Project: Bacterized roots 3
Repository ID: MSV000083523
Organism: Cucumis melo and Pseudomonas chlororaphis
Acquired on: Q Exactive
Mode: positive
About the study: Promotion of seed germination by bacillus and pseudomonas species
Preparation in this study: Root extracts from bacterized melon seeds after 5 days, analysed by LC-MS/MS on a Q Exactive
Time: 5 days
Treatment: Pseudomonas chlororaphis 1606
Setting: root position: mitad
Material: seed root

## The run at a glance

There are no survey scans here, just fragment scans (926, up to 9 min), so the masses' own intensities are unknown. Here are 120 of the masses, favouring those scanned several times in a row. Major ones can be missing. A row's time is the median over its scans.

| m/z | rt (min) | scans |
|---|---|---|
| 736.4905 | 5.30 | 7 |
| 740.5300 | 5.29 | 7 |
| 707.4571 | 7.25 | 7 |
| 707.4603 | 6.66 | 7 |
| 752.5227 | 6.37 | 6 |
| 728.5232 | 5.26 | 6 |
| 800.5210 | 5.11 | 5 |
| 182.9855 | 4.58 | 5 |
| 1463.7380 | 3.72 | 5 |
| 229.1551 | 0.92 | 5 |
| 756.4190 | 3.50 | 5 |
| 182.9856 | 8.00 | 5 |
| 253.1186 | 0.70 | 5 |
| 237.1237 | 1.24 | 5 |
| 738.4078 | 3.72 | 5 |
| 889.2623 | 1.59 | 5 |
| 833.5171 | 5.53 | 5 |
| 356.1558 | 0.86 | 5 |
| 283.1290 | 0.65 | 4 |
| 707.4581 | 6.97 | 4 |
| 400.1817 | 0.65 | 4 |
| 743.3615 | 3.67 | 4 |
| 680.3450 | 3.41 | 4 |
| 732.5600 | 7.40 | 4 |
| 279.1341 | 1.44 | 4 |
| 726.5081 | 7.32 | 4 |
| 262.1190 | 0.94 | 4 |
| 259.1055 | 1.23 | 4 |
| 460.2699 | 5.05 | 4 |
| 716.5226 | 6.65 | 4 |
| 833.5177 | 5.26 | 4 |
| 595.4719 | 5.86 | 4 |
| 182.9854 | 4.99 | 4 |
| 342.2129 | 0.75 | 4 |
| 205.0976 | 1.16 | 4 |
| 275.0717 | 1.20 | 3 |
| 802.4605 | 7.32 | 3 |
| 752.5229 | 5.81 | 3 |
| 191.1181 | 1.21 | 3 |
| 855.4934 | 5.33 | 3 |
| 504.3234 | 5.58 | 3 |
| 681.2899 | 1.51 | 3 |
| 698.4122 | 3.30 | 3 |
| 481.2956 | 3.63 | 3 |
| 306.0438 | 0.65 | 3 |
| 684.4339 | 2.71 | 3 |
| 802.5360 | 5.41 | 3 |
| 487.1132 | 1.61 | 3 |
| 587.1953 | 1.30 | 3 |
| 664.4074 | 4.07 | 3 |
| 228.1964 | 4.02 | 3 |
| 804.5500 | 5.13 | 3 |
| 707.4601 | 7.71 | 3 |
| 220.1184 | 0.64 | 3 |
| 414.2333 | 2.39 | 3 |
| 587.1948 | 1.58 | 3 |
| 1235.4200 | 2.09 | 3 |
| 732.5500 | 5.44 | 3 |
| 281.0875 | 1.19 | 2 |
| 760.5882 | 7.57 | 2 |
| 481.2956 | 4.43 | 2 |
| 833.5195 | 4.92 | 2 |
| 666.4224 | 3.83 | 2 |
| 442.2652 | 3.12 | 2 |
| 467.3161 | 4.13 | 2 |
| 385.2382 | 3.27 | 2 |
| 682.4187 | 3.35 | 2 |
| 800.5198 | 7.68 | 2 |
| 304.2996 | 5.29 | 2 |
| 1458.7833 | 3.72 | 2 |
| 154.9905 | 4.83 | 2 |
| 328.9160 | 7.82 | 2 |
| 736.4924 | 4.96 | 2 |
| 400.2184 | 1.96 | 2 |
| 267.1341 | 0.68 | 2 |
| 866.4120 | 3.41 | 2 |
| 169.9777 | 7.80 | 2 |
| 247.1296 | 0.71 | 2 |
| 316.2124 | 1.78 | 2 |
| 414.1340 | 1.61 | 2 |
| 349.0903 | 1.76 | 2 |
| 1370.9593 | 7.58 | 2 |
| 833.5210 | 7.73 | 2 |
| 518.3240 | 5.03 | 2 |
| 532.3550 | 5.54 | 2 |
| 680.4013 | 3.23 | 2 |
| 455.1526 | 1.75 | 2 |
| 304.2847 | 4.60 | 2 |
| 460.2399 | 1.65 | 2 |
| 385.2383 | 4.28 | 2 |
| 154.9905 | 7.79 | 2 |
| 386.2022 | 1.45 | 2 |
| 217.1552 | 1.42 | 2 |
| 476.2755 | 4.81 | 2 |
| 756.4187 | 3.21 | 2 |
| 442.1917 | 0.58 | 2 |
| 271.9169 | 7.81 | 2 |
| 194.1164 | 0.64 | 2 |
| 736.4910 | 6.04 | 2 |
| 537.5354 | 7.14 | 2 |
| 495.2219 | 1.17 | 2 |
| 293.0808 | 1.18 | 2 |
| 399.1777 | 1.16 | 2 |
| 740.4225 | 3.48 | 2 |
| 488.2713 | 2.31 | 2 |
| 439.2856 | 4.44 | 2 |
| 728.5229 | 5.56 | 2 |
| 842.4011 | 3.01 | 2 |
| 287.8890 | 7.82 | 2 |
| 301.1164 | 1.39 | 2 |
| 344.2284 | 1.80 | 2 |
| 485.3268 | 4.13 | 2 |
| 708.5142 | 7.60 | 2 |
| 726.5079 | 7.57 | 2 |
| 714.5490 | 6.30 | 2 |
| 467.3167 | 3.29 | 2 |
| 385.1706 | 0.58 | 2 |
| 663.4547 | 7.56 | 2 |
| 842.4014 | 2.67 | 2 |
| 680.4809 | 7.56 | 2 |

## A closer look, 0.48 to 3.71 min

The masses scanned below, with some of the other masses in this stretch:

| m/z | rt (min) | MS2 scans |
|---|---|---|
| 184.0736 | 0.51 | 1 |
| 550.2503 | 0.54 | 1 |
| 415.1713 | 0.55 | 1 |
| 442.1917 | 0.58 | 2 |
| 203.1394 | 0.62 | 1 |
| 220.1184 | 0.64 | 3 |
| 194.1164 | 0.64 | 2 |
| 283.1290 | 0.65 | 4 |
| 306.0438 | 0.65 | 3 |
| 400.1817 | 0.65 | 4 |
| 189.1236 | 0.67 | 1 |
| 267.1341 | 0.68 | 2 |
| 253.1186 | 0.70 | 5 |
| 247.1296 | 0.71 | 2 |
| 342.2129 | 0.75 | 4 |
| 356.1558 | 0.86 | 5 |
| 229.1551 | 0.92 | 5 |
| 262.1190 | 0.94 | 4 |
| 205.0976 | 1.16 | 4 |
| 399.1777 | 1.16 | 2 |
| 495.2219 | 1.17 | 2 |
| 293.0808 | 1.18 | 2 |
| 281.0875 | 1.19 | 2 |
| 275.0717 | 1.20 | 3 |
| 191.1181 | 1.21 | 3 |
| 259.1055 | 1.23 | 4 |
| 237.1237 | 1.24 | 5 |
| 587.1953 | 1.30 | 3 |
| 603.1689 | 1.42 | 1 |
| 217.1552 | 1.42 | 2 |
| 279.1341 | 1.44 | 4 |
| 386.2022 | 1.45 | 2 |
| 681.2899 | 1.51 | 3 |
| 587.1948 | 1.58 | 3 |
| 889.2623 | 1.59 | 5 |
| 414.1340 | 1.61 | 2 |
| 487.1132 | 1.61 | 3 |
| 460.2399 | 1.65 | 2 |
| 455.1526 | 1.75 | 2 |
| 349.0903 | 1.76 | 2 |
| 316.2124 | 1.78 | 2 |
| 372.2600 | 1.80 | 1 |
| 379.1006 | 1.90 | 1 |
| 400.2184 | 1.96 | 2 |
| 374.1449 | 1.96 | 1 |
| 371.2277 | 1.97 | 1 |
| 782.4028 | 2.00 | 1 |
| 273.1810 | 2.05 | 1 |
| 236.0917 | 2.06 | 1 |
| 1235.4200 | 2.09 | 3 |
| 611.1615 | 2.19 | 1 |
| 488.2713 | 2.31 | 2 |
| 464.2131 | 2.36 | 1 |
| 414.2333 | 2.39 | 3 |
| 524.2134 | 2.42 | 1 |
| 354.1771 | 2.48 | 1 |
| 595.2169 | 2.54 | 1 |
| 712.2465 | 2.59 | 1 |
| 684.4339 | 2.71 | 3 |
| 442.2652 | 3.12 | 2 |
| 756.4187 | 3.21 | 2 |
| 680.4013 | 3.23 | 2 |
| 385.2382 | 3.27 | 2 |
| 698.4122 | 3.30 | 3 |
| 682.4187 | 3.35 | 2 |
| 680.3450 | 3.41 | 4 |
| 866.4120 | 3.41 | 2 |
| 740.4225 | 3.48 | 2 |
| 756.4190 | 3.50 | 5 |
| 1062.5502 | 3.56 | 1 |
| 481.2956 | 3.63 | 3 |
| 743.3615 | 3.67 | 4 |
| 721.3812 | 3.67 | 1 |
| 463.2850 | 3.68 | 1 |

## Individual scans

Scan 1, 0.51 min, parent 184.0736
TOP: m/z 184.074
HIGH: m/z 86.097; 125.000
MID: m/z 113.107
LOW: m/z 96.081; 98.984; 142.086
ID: C5H15NO4P, seen as [M]+; assigned to Phosphocholine, C[N+](C)(C)CCOP(=O)([O-])O. Confidence 0.94.
Ranked candidates for C5H14NO4P [M]+: Phosphocholine, C[N+](C)(C)CCOP(=O)([O-])O: 0.94; other: 0.06
Peaks: 86.097 C5H12N+ loss of H3PO4; 98.984 H4O4P+ loss of C5H11N; 125.000 C2H6O4P+ loss of C3H9N; 184.074 C5H15NO4P+ (precursor)

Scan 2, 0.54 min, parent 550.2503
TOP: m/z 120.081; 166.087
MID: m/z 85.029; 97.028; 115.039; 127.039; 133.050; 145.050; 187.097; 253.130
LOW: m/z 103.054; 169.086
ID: The ion is best explained as C24H40NO13+.
Peaks: 85.029 C4H5O2+; 97.028 C5H5O2+; 103.054 C8H7+; 115.039 C5H7O3+; 127.039 C6H7O3+; 133.050 C5H9O4+; 145.050 C6H9O4+; 166.087 C9H12NO2+; 169.086 C9H13O3+; 187.097 C9H15O4+

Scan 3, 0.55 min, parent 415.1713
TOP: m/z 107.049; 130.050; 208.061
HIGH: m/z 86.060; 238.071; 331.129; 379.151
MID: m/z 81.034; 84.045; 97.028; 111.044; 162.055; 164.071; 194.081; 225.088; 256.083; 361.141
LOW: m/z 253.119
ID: C18H27N2O9+; most likely C18H26N2O9 as [M+H]+. No structure assigned. Confidence 0.96. Likely class: Carboxylic acids and derivatives.
Peaks: 81.034 C5H5O+; 84.045 C4H6NO+; 86.060 C4H8NO+; 97.028 C5H5O2+; 107.049 C7H7O+; 111.044 C6H7O2+; 130.050 C5H8NO3+; 162.055 C9H8NO2+; 164.071 C9H10NO2+; 194.081 C10H12NO3+; 208.061 C10H10NO4+; 225.088 C10H13N2O4+; 238.071 C11H12NO5+; 253.119 C12H17N2O4+; 256.083 C11H14NO6+; 331.129 C17H19N2O5+; 379.151 C18H23N2O7+ loss of 2 H2O

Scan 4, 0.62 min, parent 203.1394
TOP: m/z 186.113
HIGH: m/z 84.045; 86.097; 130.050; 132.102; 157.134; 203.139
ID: C9H19N2O3+; most likely C9H18N2O3 as [M+H]+. No structure assigned. Confidence 0.96. Likely class: Carboxylic acids and derivatives.
Peaks: 84.045 C4H6NO+; 86.097 C5H12N+; 130.050 C5H8NO3+ loss of C4H11N; 132.102 C6H14NO2+ loss of C3H5NO; 157.134 C8H17N2O+ loss of CH2O2; 186.113 C9H16NO3+ loss of NH3; 203.139 C9H19N2O3+ (precursor)

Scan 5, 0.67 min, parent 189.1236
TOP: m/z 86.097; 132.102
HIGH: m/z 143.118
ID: C8H17N2O3+; most likely C8H16N2O3 as [M+H]+. No structure assigned. Confidence 0.98. Likely class: Carboxylic acids and derivatives.
Ranked candidates for C8H16N2O3 [M+H]+: Gly-Ile, CCC(C)C(NC(=O)CN)C(=O)O: 0.16; Gly-Leu, CC(C)CC(NC(=O)CN)C(=O)O: 0.12; other: 0.72
Peaks: 86.097 C5H12N+; 132.102 C6H14NO2+ loss of C2H3NO; 143.118 C7H15N2O+ loss of CH2O2

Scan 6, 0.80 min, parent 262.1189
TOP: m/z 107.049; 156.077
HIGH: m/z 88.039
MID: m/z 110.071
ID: C13H16N3O3+; most likely C13H15N3O3 as [M+H]+. No structure assigned. Confidence 0.99.
Peaks: 88.039 C3H6NO2+; 107.049 C7H7O+; 110.071 C5H8N3+; 156.077 C6H10N3O2+

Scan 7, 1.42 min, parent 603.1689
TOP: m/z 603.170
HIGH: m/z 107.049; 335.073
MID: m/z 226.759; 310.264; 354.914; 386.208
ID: The ion is C27H32NaO14+. Confidence 0.97.
Peaks: 107.049 C7H7O+; 335.073 C14H16NaO8+; 603.170 C27H32NaO14+ (precursor)

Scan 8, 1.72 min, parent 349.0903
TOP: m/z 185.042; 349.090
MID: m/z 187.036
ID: C15H18NaO8+; most likely C15H18O8 as [M+Na]+. No structure assigned. Confidence 0.95.
Ranked candidates for C15H18O8 [M+Na]+: O=C(O)C=Cc1ccccc1OC1OC(CO)C(O)C(O)C1O: 0.18; O=C(C=C(O)c1ccccc1)OC1OC(CO)C(O)C(O)C1O: 0.05; O=C(O)C=Cc1ccc(OC2OC(CO)C(O)C(O)C2O)cc1: 0.05; O=C(C=Cc1ccccc1O)OC1OC(CO)C(O)C(O)C1O: 0.04; other: 0.68
Peaks: 185.042 C6H10NaO5+; 187.036 C9H8NaO3+; 349.090 C15H18NaO8+ (precursor)

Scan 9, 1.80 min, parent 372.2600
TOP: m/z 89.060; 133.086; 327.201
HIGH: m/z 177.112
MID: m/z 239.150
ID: C16H38NO8+; most likely C16H34O8 as [M+NH4]+. No structure assigned. Confidence 0.95. Likely class: Organooxygen compounds.
Ranked candidates for C16H34O8 [M+NH4]+: CCOCCOCCOCCOCCOCCOCCOCCO: 0.20; other: 0.80
Peaks: 89.060 C4H9O2+; 133.086 C6H13O3+; 177.112 C8H17O4+; 239.150 C10H23O6+; 327.201 C14H31O8+ loss of C2H7N

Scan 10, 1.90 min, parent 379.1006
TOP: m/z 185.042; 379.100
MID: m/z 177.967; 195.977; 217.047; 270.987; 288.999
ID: C16H20NaO9+; most likely C16H20O9 as [M+Na]+. No structure assigned. Confidence 0.97.
Ranked candidates for C16H20O9 [M+Na]+: Feruloyl Hexoside, COc1cc(C=CC(=O)OC2OC(CO)C(O)C(O)C2O)ccc1O: 0.13; COc1cc(C=CC(=O)O)ccc1OC1OC(CO)C(O)C(O)C1O: 0.09; COc1ccc(C=CC(=O)OC2OC(CO)C(O)C(O)C2O)cc1O: 0.04; COc1ccc(C=CC(=O)O)cc1OC1OC(CO)C(O)C(O)C1O: 0.04; other: 0.70
Peaks: 185.042 C6H10NaO5+; 217.047 C10H10NaO4+; 379.100 C16H20NaO9+ (precursor)

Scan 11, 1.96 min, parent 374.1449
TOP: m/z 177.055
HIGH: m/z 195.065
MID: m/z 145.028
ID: Comes out with scan 10, and the two masses fit one molecule, C16H20O9, as [M+Na]+ there and [M+NH4]+ here. [M+NH4]+ of C16H20O9; a weak lead is COc1cc(C=CC(=O)O)ccc1OC1OC(CO)C(O)C(O)C1O or something close to it. Confidence 0.61. Likely class: Organooxygen compounds.
Peaks: 145.028 C9H5O2+; 177.055 C10H9O3+; 195.065 C10H11O4+

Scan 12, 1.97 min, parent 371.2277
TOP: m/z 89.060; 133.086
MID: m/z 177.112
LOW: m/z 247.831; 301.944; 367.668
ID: C16H34O9, seen as [M+H]+; assigned to Octaethylene glycol, OCCOCCOCCOCCOCCOCCOCCOCCO. Confidence 0.91. Likely class: Organooxygen compounds.
Ranked candidates for C16H34O9 [M+H]+: Octaethylene glycol, OCCOCCOCCOCCOCCOCCOCCOCCO: 0.91; other: 0.09
Peaks: 89.060 C4H9O2+; 133.086 C6H13O3+; 177.112 C8H17O4+

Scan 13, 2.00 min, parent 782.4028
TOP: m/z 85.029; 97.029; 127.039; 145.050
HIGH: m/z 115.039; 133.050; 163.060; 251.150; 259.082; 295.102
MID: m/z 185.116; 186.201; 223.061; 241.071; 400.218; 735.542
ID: C32H64NO20+; most likely C16H30O10 as [2M+NH4]+. No structure assigned. Confidence 0.92. Likely class: Fatty Acyls. This ion alone may not settle the call.
Peaks: 85.029 C4H5O2+; 97.029 C5H5O2+; 115.039 C5H7O3+; 127.039 C6H7O3+; 133.050 C5H9O4+; 145.050 C6H9O4+; 163.060 C6H11O5+; 185.116 C10H17O3+; 223.061 C11H11O5+; 241.071 C11H13O6+; 251.150 C11H23O6+; 259.082 C11H15O7+; 295.102 C11H19O9+; 400.218 C16H34NO10+

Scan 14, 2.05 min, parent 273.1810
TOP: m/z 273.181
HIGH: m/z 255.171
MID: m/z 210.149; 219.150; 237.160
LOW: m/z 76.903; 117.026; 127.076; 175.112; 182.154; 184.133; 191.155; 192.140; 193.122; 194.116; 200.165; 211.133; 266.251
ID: C13H25N2O4+; most likely C13H24N2O4 as [M+H]+. No structure assigned. Confidence 0.87.
Peaks: 127.076 C7H11O2+; 175.112 C12H15O+; 182.154 C11H20NO+ loss of C2H5NO3; 184.133 C10H18NO2+ loss of C3H7NO2; 191.155 C12H19N2+; 193.122 C12H17O2+; 200.165 C11H22NO2+ loss of C2H3NO2; 210.149 C12H20NO2+ loss of CH5NO2; 211.133 C12H19O3+ loss of CH6N2O; 219.150 C13H19N2O+ loss of 3 H2O; 237.160 C13H21N2O2+ loss of 2 H2O; 255.171 C13H23N2O3+ loss of H2O; 273.181 C13H25N2O4+ (precursor)

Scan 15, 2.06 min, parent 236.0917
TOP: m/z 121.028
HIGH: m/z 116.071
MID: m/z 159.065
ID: C12H14NO4+; most likely C12H13NO4 as [M+H]+. No structure assigned. Confidence 0.98.
Peaks: 116.071 C5H10NO2+; 121.028 C7H5O2+; 159.065 C7H11O4+ loss of C5H3N

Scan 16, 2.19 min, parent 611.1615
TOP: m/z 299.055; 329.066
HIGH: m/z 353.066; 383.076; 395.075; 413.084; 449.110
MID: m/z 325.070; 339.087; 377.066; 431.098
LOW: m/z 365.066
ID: The ion is C27H31O16+. Confidence 1.00. Likely class: Flavonoids.
Peaks: 299.055 C16H11O6+; 325.070 C18H13O6+; 329.066 C17H13O7+; 339.087 C19H15O6+; 353.066 C19H13O7+; 383.076 C20H15O8+; 431.098 C21H19O10+

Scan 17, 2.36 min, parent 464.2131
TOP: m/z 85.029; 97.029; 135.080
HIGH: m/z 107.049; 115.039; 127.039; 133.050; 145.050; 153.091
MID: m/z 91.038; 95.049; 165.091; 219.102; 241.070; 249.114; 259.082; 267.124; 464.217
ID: C20H34NO11+; most likely C20H30O11 as [M+NH4]+. No structure assigned. Confidence 0.99.
Peaks: 85.029 C4H5O2+; 91.038 C3H7O3+; 95.049 C6H7O+; 97.029 C5H5O2+; 107.049 C7H7O+; 115.039 C5H7O3+; 127.039 C6H7O3+; 133.050 C5H9O4+; 135.080 C9H11O+; 145.050 C6H9O4+; 153.091 C9H13O2+; 165.091 C10H13O2+; 219.102 C13H15O3+; 259.082 C11H15O7+; 267.124 C14H19O5+; 464.217 C20H34NO11+ (precursor)

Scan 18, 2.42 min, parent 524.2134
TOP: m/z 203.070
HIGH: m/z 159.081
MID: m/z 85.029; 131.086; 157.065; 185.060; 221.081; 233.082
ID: C25H34NO11+; most likely C25H30O11 as [M+NH4]+. No structure assigned. Confidence 0.99.
Peaks: 85.029 C4H5O2+; 131.086 C10H11+; 157.065 C11H9O+; 159.081 C11H11O+; 185.060 C12H9O2+; 203.070 C12H11O3+; 221.081 C12H13O4+; 233.082 C13H13O4+

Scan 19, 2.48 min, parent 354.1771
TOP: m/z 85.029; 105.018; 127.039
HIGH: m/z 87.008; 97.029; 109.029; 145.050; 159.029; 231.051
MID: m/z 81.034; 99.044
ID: C14H28NO9+; most likely C14H24O9 as [M+NH4]+. No structure assigned. Confidence 1.00. Likely class: Fatty Acyls.
Ranked candidates for C14H24O9 [M+NH4]+: CC(C)CCOC1OC(COC(=O)CC(=O)O)C(O)C(O)C1O (in silico): 0.07; CCCCCOC1OC(COC(=O)CC(=O)O)C(O)C(O)C1O (in silico): 0.05; other: 0.88
Peaks: 81.034 C5H5O+; 85.029 C4H5O2+; 87.008 C3H3O3+; 97.029 C5H5O2+; 99.044 C5H7O2+; 105.018 C3H5O4+; 109.029 C6H5O2+; 127.039 C6H7O3+; 145.050 C6H9O4+; 159.029 C6H7O5+

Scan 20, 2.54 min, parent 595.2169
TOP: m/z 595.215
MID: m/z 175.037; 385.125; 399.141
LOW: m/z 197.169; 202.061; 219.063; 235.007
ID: C30H36NaO11+; most likely C30H36O11 as [M+Na]+. No structure assigned. Confidence 0.98.
Ranked candidates for C30H36O11 [M+Na]+: COc1cc(C(O)C(CO)Oc2ccc(C(O)C(CO)Oc3ccc(C=CCO)cc3OC)cc2OC)ccc1O (in silico): 0.13; COc1cc(C(O)C(CO)Oc2c(OC)cc(C3Oc4c(O)cc(CCCO)cc4C3CO)cc2OC)ccc1O (in silico): 0.06; COc1cc(C(O)C(CO)Oc2ccc(C3OC(c4ccc(O)c(OC)c4)C(CO)C3CO)cc2OC)ccc1O: 0.03; COc1ccc(C(O)C(CO)Oc2c(OC)cc(C3Oc4c(O)cc(CCCO)cc4C3CO)cc2OC)cc1O: 0.03; other: 0.75
Peaks: 175.037 C8H8NaO3+; 202.061 C10H11NaO3+•; 219.063 C10H12NaO4+; 235.007 C5H8NaO9+; 385.125 C19H22NaO7+; 399.141 C20H24NaO7+; 595.215 C30H36NaO11+ (precursor)

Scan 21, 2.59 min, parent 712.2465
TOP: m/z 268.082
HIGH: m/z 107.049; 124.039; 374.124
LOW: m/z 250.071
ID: Precursor ion composition C32H42NO17+; no structure assigned.
Peaks: 107.049 C7H7O+; 250.071 C12H12NO5+; 268.082 C12H14NO6+; 374.124 C19H20NO7+

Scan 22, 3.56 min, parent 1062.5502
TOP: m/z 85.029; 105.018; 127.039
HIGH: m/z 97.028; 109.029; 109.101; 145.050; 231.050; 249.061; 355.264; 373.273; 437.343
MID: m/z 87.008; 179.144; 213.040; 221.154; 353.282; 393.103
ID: C51H84NO22+; most likely C51H80O22 as [M+NH4]+. No structure assigned. Confidence 0.98. Likely class: Prenol lipids.
Peaks: 85.029 C4H5O2+; 87.008 C3H3O3+; 97.028 C5H5O2+; 105.018 C3H5O4+; 109.029 C6H5O2+; 109.101 C8H13+; 127.039 C6H7O3+; 145.050 C6H9O4+; 179.144 C12H19O+; 213.040 C9H9O6+; 221.154 C14H21O2+; 231.050 C9H11O7+; 249.061 C9H13O8+; 355.264 C24H35O2+; 373.273 C24H37O3+; 393.103 C15H21O12+; 437.343 C30H45O2+

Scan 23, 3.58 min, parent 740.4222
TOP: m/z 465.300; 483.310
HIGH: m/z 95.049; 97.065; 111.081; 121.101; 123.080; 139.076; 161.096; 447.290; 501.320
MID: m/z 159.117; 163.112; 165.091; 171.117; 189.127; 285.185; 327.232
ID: C38H62NO13+; most likely C38H58O13 as [M+NH4]+. No structure assigned. Confidence 0.99. Likely class: Steroids and steroid derivatives.
Ranked candidates for C38H58O13 [M+NH4]+: CC(=O)OC(C)(C)C=CC(=O)C(C)(O)C1C(O)CC2(C)C3CC=C4C(CC(OC5OC(CO)C(O)C(O)C5O)C(O)C4(C)C)C3(C)C(=O)CC12C: 0.10; other: 0.90
Peaks: 95.049 C6H7O+; 97.065 C6H9O+; 111.081 C7H11O+; 121.101 C9H13+; 123.080 C8H11O+; 139.076 C8H11O2+; 159.117 C12H15+; 161.096 C11H13O+; 163.112 C11H15O+; 165.091 C10H13O2+; 171.117 C13H15+; 189.127 C13H17O+; 285.185 C19H25O2+; 327.232 C22H31O2+; 483.310 C30H43O5+; 501.320 C30H45O6+

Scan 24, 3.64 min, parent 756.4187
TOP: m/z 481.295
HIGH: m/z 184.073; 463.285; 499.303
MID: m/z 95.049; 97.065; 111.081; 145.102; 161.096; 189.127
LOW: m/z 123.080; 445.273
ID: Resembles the [M+NH4]+ spectrum of Cucurbitacin B 2-O-beta-D-glucoside (CC(=O)OC(C)(C)C=CC(=O)C(C)(O)C1C(O)CC2(C)C3CC=C4C(CC(OC5OC(CO)C(O)C(O)C5O)C(=O)C4(C)C)C3(C)C(=O)CC12C, m/z 738.4059); the precursor differs by +H2O. 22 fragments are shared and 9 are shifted. That gives C38H62NO14+. Treat the relationship as a lead only.
Peaks: 95.049 C6H7O+; 97.065 C6H9O+; 111.081 C7H11O+; 123.080 C8H11O+; 145.102 C11H13+; 161.096 C11H13O+; 189.127 C13H17O+

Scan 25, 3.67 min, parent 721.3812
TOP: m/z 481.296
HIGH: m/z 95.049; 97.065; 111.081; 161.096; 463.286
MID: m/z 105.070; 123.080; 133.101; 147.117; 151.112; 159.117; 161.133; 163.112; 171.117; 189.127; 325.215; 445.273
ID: Level 2: Cucurbitacin B 2-O-beta-D-glucoside | C38H56O13 | [M+H]+ | C(O)C1OC(OC2CC3C(=CCC4C3(C)C(=O)CC3(C)C(C(C)(O)C(=O)C=CC(C)(C)OC(C)=O)C(O)CC43C)C(C)(C)C2=O)C(O)C(O)C1O A positional isomer or stereoisomer could give the same spectrum. Compound class: Lipids and lipid-like molecules / Steroids and steroid derivatives.
Peaks: 95.049 C6H7O+; 97.065 C6H9O+; 105.070 C8H9+; 111.081 C7H11O+; 123.080 C8H11O+; 133.101 C10H13+; 147.117 C11H15+; 151.112 C10H15O+; 159.117 C12H15+; 161.096 C11H13O+; 161.133 C12H17+; 163.112 C11H15O+; 171.117 C13H15+; 189.127 C13H17O+; 325.215 C22H29O2+; 463.286 C30H39O4+; 481.296 C30H41O5+

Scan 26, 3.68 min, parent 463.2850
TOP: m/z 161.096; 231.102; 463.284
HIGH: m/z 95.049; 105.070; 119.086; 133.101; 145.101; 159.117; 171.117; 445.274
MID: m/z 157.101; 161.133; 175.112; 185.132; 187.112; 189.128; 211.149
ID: The ion is C30H39O4+. Confidence 0.90.
Peaks: 95.049 C6H7O+; 105.070 C8H9+; 119.086 C9H11+; 133.101 C10H13+; 145.101 C11H13+; 157.101 C12H13+; 159.117 C12H15+; 161.096 C11H13O+; 161.133 C12H17+; 171.117 C13H15+; 175.112 C12H15O+; 185.132 C14H17+; 187.112 C13H15O+; 189.128 C13H17O+; 211.149 C16H19+; 231.102 C14H15O3+; 445.274 C30H37O3+ loss of H2O; 463.284 C30H39O4+ (precursor)

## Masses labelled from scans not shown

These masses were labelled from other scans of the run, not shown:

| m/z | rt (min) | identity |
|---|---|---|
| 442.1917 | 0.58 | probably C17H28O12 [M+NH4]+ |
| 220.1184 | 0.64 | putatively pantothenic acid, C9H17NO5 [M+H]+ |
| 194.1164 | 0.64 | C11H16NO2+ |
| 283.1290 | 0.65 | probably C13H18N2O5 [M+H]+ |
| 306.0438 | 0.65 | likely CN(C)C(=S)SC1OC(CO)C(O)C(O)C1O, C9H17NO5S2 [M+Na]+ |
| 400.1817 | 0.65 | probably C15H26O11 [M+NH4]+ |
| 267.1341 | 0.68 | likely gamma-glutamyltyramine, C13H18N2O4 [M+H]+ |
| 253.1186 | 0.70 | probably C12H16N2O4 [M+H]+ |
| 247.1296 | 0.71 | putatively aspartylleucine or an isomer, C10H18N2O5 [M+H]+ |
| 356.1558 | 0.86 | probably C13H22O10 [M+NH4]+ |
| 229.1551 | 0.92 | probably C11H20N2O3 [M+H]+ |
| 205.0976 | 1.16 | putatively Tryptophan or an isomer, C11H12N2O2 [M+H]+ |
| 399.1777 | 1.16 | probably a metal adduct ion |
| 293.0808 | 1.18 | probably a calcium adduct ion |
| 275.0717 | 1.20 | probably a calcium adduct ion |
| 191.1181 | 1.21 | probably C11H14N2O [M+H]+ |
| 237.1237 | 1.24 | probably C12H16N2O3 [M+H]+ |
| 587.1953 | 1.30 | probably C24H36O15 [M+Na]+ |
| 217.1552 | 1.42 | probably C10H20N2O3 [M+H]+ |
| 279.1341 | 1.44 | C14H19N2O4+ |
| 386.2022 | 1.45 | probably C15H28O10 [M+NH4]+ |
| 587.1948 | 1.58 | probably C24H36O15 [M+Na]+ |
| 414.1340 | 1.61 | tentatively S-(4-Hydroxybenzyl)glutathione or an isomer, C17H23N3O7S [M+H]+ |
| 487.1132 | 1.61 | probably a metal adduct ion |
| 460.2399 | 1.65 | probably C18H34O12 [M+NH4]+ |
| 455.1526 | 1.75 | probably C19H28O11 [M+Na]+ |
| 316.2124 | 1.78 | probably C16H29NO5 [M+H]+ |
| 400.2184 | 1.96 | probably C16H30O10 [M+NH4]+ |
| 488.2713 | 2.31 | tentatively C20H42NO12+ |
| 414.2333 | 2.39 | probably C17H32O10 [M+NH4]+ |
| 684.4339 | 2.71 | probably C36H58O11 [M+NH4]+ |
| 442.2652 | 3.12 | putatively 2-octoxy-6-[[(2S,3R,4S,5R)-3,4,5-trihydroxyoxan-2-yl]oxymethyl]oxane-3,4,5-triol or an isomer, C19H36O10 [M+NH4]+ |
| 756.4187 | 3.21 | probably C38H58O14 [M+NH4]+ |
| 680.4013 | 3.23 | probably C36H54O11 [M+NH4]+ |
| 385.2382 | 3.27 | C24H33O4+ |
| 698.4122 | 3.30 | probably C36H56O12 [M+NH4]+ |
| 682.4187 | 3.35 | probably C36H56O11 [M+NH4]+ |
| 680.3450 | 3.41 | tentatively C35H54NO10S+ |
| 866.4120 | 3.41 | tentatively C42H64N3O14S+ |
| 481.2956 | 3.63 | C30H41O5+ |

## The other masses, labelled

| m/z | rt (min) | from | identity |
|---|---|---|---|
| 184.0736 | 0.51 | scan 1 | Phosphocholine, C5H15NO4P [M]+ |
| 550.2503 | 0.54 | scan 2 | C24H40NO13+ |
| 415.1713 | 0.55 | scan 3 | probably C18H26N2O9 [M+H]+ |
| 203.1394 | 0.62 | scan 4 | probably C9H18N2O3 [M+H]+ |
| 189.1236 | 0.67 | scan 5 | probably C8H16N2O3 [M+H]+ |
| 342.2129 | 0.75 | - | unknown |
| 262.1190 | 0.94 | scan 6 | probably C13H15N3O3 [M+H]+ |
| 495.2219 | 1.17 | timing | probably [2M+Na]+ of the molecule that gives 237.1237 (C12H16N2O3) |
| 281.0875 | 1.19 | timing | probably [M+2Na-H]+ of the molecule that gives 237.1237 (C12H16N2O3) |
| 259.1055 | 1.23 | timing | probably [M+Na]+ of the molecule that gives 237.1237 (C12H16N2O3) |
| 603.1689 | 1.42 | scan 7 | C27H32NaO14+ |
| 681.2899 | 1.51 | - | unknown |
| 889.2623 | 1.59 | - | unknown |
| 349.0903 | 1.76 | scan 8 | probably C15H18O8 [M+Na]+ |
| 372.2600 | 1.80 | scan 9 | probably C16H34O8 [M+NH4]+ |
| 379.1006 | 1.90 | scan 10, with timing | probably [M+Na]+ of the molecule that gives 374.1449 (tentatively COc1cc(C=CC(=O)O)ccc1OC1OC(CO)C(O)C(O)C1O or an isomer) |
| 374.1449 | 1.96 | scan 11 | tentatively COc1cc(C=CC(=O)O)ccc1OC1OC(CO)C(O)C(O)C1O or an isomer, C16H20O9 [M+NH4]+ |
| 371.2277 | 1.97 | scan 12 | Octaethylene glycol, C16H34O9 [M+H]+, usually a lab contaminant |
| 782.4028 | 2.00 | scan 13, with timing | probably [2M+NH4]+ of the molecule that gives 400.2184 (C16H30O10) |
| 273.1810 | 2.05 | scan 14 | probably C13H24N2O4 [M+H]+ |
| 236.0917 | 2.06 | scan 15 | probably C12H13NO4 [M+H]+ |
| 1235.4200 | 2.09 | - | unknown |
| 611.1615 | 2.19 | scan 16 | C27H31O16+ |
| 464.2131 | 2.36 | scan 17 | probably C20H30O11 [M+NH4]+ |
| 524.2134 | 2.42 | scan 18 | probably C25H30O11 [M+NH4]+ |
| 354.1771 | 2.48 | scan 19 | probably C14H24O9 [M+NH4]+ |
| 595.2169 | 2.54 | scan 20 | probably C30H36O11 [M+Na]+ |
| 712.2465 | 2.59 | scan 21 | C32H42NO17+ |
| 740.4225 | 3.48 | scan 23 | probably C38H58O13 [M+NH4]+ |
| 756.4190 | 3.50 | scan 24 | C38H62NO14+ |
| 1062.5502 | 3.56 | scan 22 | probably C51H80O22 [M+NH4]+ |
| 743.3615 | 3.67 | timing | probably [M+Na]+ of the molecule that gives 721.3812 (putatively Cucurbitacin B 2-O-beta-D-glucoside or an isomer) |
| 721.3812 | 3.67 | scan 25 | putatively Cucurbitacin B 2-O-beta-D-glucoside or an isomer, C38H56O13 [M+H]+ |
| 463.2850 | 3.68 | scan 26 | C30H39O4+ |

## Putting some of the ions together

- At 1.24 min, 4 masses probably come from one molecule, C12H16N2O3: 237.1237 [M+H]+, 259.1055 [M+Na]+, 281.0875 [M+2Na-H]+ and 495.2219 [2M+Na]+.
- At 1.96 min, 2 masses probably come from one molecule, C16H30O10: 400.2184 [M+NH4]+ and 782.4028 [2M+NH4]+.
- At 1.96 min, 2 masses probably come from one molecule, tentatively COc1cc(C=CC(=O)O)ccc1OC1OC(CO)C(O)C(O)C1O or an isomer (C16H20O9): 374.1449 [M+NH4]+ and 379.1006 [M+Na]+.
- At 3.67 min, 2 masses probably come from one molecule, putatively Cucurbitacin B 2-O-beta-D-glucoside or an isomer (C38H56O13): 721.3812 [M+H]+ and 743.3615 [M+Na]+.